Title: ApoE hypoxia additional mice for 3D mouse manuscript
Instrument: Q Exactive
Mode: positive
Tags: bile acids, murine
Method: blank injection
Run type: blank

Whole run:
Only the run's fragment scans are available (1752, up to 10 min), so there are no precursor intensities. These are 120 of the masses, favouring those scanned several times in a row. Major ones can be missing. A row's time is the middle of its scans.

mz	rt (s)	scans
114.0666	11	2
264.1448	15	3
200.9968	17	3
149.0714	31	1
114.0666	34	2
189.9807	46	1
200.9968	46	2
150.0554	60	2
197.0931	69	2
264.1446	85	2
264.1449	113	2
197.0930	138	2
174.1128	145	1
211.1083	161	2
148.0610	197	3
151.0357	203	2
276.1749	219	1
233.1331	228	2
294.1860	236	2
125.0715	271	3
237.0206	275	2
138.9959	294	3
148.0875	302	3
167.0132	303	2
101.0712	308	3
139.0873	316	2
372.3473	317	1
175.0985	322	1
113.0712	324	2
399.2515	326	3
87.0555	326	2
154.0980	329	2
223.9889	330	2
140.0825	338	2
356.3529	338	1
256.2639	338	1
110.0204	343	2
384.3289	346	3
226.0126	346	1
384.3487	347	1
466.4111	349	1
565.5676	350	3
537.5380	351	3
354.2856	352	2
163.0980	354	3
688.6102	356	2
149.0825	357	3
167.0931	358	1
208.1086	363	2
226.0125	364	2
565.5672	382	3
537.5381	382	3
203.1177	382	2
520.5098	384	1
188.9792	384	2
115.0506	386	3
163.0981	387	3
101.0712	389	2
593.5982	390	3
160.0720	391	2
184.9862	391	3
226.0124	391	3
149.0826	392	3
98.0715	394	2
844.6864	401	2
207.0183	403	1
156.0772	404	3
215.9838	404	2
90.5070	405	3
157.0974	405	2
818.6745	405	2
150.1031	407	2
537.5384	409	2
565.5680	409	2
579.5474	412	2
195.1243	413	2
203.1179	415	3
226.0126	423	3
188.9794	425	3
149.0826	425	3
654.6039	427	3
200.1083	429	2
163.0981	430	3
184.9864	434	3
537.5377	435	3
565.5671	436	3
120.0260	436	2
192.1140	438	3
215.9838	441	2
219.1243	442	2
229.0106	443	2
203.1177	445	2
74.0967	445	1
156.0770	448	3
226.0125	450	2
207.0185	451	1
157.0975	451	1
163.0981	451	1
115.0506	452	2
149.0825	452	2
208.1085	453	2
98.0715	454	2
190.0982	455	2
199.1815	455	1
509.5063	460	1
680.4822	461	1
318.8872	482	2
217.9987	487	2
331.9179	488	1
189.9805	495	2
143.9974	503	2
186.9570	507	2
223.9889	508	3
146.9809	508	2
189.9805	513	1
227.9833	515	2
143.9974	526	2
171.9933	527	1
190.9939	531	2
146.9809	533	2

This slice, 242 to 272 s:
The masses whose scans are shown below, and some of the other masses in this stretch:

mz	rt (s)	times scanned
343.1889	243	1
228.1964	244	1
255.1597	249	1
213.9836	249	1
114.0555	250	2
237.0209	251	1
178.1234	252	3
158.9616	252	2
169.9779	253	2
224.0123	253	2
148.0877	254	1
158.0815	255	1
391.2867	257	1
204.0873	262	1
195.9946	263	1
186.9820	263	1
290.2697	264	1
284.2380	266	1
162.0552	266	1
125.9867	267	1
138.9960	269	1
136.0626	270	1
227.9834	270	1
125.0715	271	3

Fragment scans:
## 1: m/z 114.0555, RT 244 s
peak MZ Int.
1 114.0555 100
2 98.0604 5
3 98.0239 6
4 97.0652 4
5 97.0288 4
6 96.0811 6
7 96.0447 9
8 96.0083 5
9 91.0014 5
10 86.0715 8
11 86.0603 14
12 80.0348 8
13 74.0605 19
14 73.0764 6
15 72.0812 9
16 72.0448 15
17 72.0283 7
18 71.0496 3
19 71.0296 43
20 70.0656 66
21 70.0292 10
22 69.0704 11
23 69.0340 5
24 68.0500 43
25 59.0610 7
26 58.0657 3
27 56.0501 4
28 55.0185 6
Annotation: Ion formula C5H8NO2+; adduct and structure open. May be an in-source fragment.
Annotated peaks: 55.0185 C3H3O+ (C2H5NO lost); 56.0501 C3H6N+ (C2H2O2 lost); 58.0657 C3H8N+ (C2O2 lost); 68.0500 C4H6N+ (CH2O2 lost); 69.0340 C4H5O+ (CH3NO lost); 70.0292 C3H4NO+ (C2H4O lost); 70.0656 C4H8N+ (CO2 lost); 71.0496 C4H7O+ (HNCO lost); 72.0448 C3H6NO+ (C2H2O lost); 86.0603 C4H8NO+ (CO lost); 96.0447 C5H6NO+ (H2O lost); 97.0288 C5H5O2+ (NH3 lost); 98.0239 C4H4NO2+ (CH4 lost); 114.0555 precursor

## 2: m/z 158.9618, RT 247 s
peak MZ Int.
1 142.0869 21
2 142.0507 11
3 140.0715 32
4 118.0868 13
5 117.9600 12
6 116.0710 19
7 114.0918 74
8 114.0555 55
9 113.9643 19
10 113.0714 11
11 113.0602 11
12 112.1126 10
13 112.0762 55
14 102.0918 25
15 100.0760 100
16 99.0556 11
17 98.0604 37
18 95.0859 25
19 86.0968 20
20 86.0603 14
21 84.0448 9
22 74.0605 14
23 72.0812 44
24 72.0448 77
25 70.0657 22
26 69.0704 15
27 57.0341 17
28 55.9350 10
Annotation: No confident formula. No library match.

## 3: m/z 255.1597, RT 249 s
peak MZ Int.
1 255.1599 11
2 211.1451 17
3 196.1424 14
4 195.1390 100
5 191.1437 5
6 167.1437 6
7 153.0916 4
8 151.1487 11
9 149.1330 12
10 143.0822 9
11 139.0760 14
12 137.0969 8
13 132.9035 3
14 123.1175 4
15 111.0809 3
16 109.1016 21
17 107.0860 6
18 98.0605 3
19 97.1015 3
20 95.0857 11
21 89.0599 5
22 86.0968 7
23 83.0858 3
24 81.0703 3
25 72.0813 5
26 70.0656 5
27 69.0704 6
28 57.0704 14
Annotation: Ion C14H23O4+, likely [M+H]+ of C14H22O4; structure open.
Annotated peaks: 57.0704 C4H9+ (C10H14O4 lost); 69.0704 C5H9+ (C9H14O4 lost); 95.0857 C7H11+ (C7H12O4 lost); 107.0860 C8H11+ (C6H12O4 lost); 109.1016 C8H13+ (C6H10O4 lost); 123.1175 C9H15+ (C5H8O4 lost); 137.0969 C9H13O+ (C5H10O3 lost); 139.0760 C8H11O2+ (C6H12O2 lost); 149.1330 C11H17+ (C3H6O4 lost); 151.1487 C11H19+ (C3H4O4 lost); 153.0916 C9H13O2+ (C5H10O2 lost); 167.1437 C11H19O+ (C3H4O3 lost); 191.1437 C13H19O+ (CH2O2 + H2O lost); 195.1390 C12H19O2+ (C2H4O2 lost); 255.1599 precursor

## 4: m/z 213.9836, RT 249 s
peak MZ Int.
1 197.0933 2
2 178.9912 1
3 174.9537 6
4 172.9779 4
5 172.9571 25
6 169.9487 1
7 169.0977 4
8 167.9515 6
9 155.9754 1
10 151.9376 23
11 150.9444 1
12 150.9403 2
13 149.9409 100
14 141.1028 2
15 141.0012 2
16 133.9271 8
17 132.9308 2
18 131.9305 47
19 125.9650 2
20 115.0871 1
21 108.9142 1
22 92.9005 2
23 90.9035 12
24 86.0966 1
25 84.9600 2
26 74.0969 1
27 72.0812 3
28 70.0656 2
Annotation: Reads as inorganic or metal-containing ion.

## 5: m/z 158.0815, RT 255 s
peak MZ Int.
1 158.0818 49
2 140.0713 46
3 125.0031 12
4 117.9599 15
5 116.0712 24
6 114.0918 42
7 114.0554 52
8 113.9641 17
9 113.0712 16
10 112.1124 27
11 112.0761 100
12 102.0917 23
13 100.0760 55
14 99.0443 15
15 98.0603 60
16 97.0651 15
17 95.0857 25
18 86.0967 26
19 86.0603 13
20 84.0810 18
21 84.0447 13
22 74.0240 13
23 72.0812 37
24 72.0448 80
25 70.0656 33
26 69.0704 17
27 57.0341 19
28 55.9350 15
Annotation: Ion C7H12NO3+, likely [M+H]+ of C7H11NO3; structure open.
Annotated peaks: 57.0341 C3H5O+ (C4H7NO2 lost); 69.0704 C5H9+ (C2H3NO3 lost); 70.0656 C4H8N+ (C3H4O3 lost); 72.0448 C3H6NO+ (C4H6O2 lost); 72.0812 C4H10N+ (C3H2O3 lost); 74.0240 C2H4NO2+ (C5H8O lost); 84.0447 C4H6NO+ (C3H6O2 lost); 84.0810 C5H10N+ (C2H2O3 lost); 86.0603 C4H8NO+ (C3H4O2 lost); 86.0967 C5H12N+ (C2O3 lost); 97.0651 C6H9O+ (CH3NO2 lost); 98.0603 C5H8NO+ (C2H4O2 lost); 99.0443 C5H7O2+ (C2H5NO lost); 100.0760 C5H10NO+ (C2H2O2 lost); 102.0917 C5H12NO+ (C2O2 lost); 112.0761 C6H10NO+ (CH2O2 lost); 114.0554 C5H8NO2+ (C2H4O lost); 114.0918 C6H12NO+ (CO2 lost); 116.0712 C5H10NO2+ (C2H2O lost); 140.0713 C7H10NO2+ (H2O lost); 158.0818 precursor
Possible structures for C7H11NO3 [M+H]+ (probability): 0.12 2-[[(E)-pent-2-enoyl]amino]acetic acid, CCC=CC(=O)NCC(=O)O (in silico); 0.07 N,N-bis(2-oxopropyl)formamide, CC(=O)CN(C=O)CC(C)=O; 0.81 something else

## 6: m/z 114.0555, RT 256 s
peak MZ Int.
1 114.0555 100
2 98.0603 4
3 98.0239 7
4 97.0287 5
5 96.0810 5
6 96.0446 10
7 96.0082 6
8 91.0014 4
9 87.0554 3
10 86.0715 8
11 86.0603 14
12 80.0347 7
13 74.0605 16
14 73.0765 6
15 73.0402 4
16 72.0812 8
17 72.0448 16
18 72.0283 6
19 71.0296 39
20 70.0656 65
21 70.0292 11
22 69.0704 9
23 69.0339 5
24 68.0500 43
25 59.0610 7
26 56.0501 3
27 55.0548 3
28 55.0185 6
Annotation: Ion formula C5H8NO2+; adduct and structure open. May be an in-source fragment.
Annotated peaks: 55.0185 C3H3O+ (C2H5NO lost); 55.0548 C4H7+ (CHNO2 lost); 56.0501 C3H6N+ (C2H2O2 lost); 68.0500 C4H6N+ (CH2O2 lost); 69.0339 C4H5O+ (CH3NO lost); 70.0292 C3H4NO+ (C2H4O lost); 70.0656 C4H8N+ (CO2 lost); 72.0448 C3H6NO+ (C2H2O lost); 86.0603 C4H8NO+ (CO lost); 96.0446 C5H6NO+ (H2O lost); 97.0287 C5H5O2+ (NH3 lost); 98.0239 C4H4NO2+ (CH4 lost); 114.0555 precursor

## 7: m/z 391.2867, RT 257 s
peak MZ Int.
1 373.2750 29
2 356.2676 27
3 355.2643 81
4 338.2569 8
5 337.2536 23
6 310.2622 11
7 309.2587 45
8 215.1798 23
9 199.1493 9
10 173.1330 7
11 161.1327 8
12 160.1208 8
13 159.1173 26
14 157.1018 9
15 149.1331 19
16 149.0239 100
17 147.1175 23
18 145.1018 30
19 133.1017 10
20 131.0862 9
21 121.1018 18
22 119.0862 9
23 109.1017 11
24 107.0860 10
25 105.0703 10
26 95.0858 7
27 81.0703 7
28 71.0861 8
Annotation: Ion formula C24H39O4+; adduct and structure open. Class: Steroids and steroid derivatives.
Annotated peaks: 71.0861 C5H11+; 81.0703 C6H9+; 95.0858 C7H11+; 105.0703 C8H9+; 107.0860 C8H11+; 109.1017 C8H13+; 119.0862 C9H11+; 121.1018 C9H13+; 131.0862 C10H11+; 133.1017 C10H13+; 145.1018 C11H13+; 147.1175 C11H15+; 149.0239 C8H5O3+; 149.1331 C11H17+; 157.1018 C12H13+; 159.1173 C12H15+; 161.1327 C12H17+; 173.1330 C13H17+; 199.1493 C15H19+ (C9H20O4 lost); 215.1798 C16H23+ (C8H16O4 lost); 309.2587 C23H33+; 337.2536 C24H33O+ (3 H2O lost); 355.2643 C24H35O2+ (2 H2O lost); 373.2750 C24H37O3+ (H2O lost)

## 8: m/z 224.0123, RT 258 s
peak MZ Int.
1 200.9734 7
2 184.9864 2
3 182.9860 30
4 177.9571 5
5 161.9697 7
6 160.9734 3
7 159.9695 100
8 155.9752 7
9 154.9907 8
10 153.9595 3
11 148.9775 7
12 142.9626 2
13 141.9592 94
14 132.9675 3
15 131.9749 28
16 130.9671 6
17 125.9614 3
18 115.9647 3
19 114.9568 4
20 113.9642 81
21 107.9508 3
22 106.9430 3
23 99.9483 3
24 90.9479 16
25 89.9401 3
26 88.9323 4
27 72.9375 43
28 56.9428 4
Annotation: Reads as inorganic or metal-containing ion.

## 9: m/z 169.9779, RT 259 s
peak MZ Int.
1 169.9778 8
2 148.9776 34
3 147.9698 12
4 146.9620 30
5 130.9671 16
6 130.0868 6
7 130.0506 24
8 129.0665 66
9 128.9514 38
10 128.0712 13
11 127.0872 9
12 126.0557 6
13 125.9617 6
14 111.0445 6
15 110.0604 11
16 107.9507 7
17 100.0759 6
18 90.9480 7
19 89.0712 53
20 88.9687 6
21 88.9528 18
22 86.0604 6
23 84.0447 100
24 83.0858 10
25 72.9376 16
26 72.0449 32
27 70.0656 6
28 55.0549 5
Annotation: Probably not a sample metabolite as such: iron adduct ion, FeC4H6N2O2+.

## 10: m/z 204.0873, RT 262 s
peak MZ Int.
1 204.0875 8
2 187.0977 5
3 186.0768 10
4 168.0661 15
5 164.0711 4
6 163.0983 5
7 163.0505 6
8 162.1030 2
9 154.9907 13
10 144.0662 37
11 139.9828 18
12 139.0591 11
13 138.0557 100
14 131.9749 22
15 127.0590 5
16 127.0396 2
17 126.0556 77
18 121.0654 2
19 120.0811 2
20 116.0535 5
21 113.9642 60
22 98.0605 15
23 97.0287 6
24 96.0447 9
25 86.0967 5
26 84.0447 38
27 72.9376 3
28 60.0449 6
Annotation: [M+H-H2O]+ of C8H15NO6; a weak lead is N-acetylglucosamine, CC(=O)NC1C(O)OC(CO)C(O)C1O or something close to it. Class: Organooxygen compounds.
Annotated peaks: 60.0449 C2H6NO+ (C6H8O4 lost); 84.0447 C4H6NO+ (C4H8O4 lost); 86.0967 C5H12N+ (C3H2O5 lost); 96.0447 C5H6NO+ (C3H8O4 lost); 97.0287 C5H5O2+ (C3H9NO3 lost); 98.0605 C5H8NO+ (C3H6O4 lost); 126.0556 C6H8NO2+ (C2H6O3 lost); 138.0557 C7H8NO2+; 144.0662 C6H10NO3+ (C2H4O2 lost); 168.0661 C8H10NO3+ (2 H2O lost); 186.0768 C8H12NO4+ (H2O lost); 204.0875 precursor
Possible structures for C8H15NO6 [M+H-H2O]+ (probability): 0.50 N-acetylglucosamine, CC(=O)NC1C(O)OC(CO)C(O)C1O; 0.05 N-Acetyl-D-Mannosamine, CC(=O)NC(C=O)C(O)C(O)C(O)CO; 0.45 something else

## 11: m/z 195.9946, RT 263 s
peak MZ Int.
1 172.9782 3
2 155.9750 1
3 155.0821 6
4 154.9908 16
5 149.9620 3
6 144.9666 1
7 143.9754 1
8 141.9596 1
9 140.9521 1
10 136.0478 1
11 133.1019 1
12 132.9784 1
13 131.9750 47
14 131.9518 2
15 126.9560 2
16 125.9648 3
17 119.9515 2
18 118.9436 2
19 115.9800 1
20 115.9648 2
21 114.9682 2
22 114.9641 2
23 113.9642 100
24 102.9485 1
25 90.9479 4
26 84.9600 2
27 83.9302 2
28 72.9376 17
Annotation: Reads as inorganic or metal-containing ion.

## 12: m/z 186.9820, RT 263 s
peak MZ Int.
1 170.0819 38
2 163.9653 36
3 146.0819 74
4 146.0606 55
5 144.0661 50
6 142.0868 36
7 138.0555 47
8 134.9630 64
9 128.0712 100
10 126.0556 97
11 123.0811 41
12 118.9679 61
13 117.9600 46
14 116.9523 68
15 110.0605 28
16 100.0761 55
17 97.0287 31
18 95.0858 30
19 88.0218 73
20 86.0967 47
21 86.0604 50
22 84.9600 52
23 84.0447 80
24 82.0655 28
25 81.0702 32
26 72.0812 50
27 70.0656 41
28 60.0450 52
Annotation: No confident formula. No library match.

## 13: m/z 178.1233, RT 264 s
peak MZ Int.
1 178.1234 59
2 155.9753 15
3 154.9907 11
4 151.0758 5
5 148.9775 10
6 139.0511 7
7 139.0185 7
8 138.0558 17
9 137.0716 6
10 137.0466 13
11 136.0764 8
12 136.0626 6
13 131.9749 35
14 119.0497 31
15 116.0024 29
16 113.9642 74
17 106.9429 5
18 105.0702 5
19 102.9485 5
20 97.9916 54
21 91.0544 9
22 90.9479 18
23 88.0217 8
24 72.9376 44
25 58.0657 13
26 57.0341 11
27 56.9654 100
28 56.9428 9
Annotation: Tentative composition C11H16NO+. This spectrum alone may not be enough to confirm it. Much of the strong signal is not assigned to this ion.

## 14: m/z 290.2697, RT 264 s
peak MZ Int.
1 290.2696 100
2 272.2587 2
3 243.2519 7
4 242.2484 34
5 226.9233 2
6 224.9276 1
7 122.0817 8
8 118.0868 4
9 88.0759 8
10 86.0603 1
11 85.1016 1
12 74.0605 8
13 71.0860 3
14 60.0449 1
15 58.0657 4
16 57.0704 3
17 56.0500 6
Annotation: Ion C16H36NO3+, likely [M+H]+ of C16H35NO3; structure open. Class: Organonitrogen compounds.
Annotated peaks: 56.0500 C3H6N+; 57.0704 C4H9+; 58.0657 C3H8N+; 71.0860 C5H11+; 74.0605 C3H8NO+; 88.0759 C4H10NO+; 118.0868 C5H12NO2+ (C11H24O lost); 122.0817 C4H12NO3+ (C12H24 lost); 242.2484 C15H32NO+ (CH4O2 lost); 272.2587 C16H34NO2+ (H2O lost); 290.2696 precursor
Possible structures for C16H35NO3 [M+H]+ (probability): 0.49 N,N-bis(2-hydroxyethyl)dodecan-1-amine oxide, CCCCCCCCCCCC[N+]([O-])(CCO)CCO; 0.51 something else

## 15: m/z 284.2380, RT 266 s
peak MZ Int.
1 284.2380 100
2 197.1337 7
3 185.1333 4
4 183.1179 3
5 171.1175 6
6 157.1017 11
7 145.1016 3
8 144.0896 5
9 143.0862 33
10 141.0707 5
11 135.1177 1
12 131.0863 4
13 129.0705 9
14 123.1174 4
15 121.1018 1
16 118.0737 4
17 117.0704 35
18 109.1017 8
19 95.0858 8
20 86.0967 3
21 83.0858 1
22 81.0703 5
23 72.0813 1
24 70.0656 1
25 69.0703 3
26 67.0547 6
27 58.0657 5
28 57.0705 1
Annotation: Ion C20H30N+, likely [M+H]+ of C20H29N; structure open.
Annotated peaks: 58.0657 C3H8N+; 67.0547 C5H7+; 69.0703 C5H9+; 70.0656 C4H8N+; 81.0703 C6H9+; 86.0967 C5H12N+ (C15H18 lost); 95.0858 C7H11+ (C13H19N lost); 109.1017 C8H13+ (C12H17N lost); 117.0704 C9H9+ (C11H21N lost); 123.1174 C9H15+ (C11H15N lost); 129.0705 C10H9+ (C10H21N lost); 131.0863 C10H11+ (C10H19N lost); 141.0707 C11H9+ (C9H21N lost); 143.0862 C11H11+ (C9H19N lost); 145.1016 C11H13+ (C9H17N lost); 157.1017 C12H13+ (C8H17N lost); 171.1175 C13H15+ (C7H15N lost); 183.1179 C14H15+ (C6H15N lost); 185.1333 C14H17+ (C6H13N lost); 197.1337 C15H17+ (C5H13N lost); 284.2380 precursor
Possible structures for C20H29N [M+H]+ (probability): 0.28 CN(C)CCC=C1c2ccccc2CCC2CCCCC12; 0.72 something else

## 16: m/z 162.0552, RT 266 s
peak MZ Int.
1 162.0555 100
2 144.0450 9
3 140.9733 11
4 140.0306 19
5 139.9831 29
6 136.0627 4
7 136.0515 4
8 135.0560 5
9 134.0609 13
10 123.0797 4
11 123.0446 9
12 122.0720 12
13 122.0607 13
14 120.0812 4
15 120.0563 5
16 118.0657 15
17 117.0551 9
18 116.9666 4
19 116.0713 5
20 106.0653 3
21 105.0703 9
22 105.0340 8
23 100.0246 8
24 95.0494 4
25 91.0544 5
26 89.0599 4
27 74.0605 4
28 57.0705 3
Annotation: Tentative composition C9H8NO2+.

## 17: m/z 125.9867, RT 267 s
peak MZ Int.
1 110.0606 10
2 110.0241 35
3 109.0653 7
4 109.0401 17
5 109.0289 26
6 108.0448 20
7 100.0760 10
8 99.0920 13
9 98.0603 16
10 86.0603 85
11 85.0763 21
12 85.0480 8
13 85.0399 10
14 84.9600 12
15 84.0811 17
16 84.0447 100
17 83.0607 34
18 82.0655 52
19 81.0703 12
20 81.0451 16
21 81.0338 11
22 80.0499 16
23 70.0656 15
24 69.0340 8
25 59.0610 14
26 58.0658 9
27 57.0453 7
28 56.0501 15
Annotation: No confident formula. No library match.

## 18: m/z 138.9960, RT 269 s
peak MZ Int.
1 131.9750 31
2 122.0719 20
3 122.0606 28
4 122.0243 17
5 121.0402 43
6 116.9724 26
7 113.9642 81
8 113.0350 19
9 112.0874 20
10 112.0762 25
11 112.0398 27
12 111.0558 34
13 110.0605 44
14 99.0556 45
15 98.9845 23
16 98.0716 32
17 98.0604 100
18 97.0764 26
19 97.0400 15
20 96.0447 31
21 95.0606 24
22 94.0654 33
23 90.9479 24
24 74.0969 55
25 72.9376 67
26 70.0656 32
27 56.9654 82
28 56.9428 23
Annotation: No confident formula. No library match.

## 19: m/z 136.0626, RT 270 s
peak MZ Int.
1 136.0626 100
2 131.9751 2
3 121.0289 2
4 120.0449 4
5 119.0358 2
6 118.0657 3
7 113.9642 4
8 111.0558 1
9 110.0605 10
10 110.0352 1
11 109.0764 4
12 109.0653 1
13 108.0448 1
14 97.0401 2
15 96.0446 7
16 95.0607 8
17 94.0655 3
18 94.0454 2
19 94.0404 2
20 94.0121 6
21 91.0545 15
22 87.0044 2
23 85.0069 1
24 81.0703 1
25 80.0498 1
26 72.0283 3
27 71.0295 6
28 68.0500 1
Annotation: Tentative composition C5H6N5+.

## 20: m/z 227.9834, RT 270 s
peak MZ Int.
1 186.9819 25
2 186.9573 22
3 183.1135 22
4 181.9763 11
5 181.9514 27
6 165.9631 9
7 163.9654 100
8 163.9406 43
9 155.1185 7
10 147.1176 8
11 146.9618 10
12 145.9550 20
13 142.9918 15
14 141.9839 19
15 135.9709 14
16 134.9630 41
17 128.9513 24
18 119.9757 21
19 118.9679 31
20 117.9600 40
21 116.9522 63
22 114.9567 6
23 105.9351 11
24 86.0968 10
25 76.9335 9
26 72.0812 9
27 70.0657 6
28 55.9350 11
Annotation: Reads as inorganic or metal-containing ion.

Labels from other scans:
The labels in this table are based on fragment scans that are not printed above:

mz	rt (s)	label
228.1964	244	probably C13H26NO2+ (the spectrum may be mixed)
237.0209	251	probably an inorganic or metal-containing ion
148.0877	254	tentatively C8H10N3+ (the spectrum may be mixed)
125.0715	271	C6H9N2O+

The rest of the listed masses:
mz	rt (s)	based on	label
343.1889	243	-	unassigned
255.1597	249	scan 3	probably C14H22O4 [M+H]+
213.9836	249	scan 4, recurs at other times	probably an inorganic or metal-containing ion (perhaps background, or a peak's tail)
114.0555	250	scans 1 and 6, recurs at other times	probably C5H8NO2+ (perhaps background, or a peak's tail)
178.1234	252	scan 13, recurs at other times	tentatively C11H16NO+ (the spectrum may be mixed) (perhaps background, or a peak's tail)
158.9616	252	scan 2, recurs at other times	unassigned (perhaps background, or a peak's tail)
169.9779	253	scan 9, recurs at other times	probably an iron adduct ion (perhaps background, or a peak's tail)
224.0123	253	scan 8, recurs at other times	probably an inorganic or metal-containing ion (perhaps background, or a peak's tail)
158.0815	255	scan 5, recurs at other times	probably C7H11NO3 [M+H]+ (perhaps background, or a peak's tail)
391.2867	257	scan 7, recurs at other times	C24H39O4+ (perhaps background, or a peak's tail)
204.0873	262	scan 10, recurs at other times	tentatively N-acetylglucosamine or an isomer, C8H15NO6 [M+H-H2O]+ (perhaps background, or a peak's tail)
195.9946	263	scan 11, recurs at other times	probably an inorganic or metal-containing ion (perhaps background, or a peak's tail)
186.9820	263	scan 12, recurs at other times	unassigned (perhaps background, or a peak's tail)
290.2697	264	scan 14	probably C16H35NO3 [M+H]+
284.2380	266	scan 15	probably C20H29N [M+H]+
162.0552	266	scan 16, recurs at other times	tentatively C9H8NO2+ (perhaps background, or a peak's tail)
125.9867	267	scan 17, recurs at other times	unassigned (perhaps background, or a peak's tail)
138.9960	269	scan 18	unassigned
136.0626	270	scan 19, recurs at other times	tentatively C5H6N5+ (perhaps background, or a peak's tail)
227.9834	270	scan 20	probably an inorganic or metal-containing ion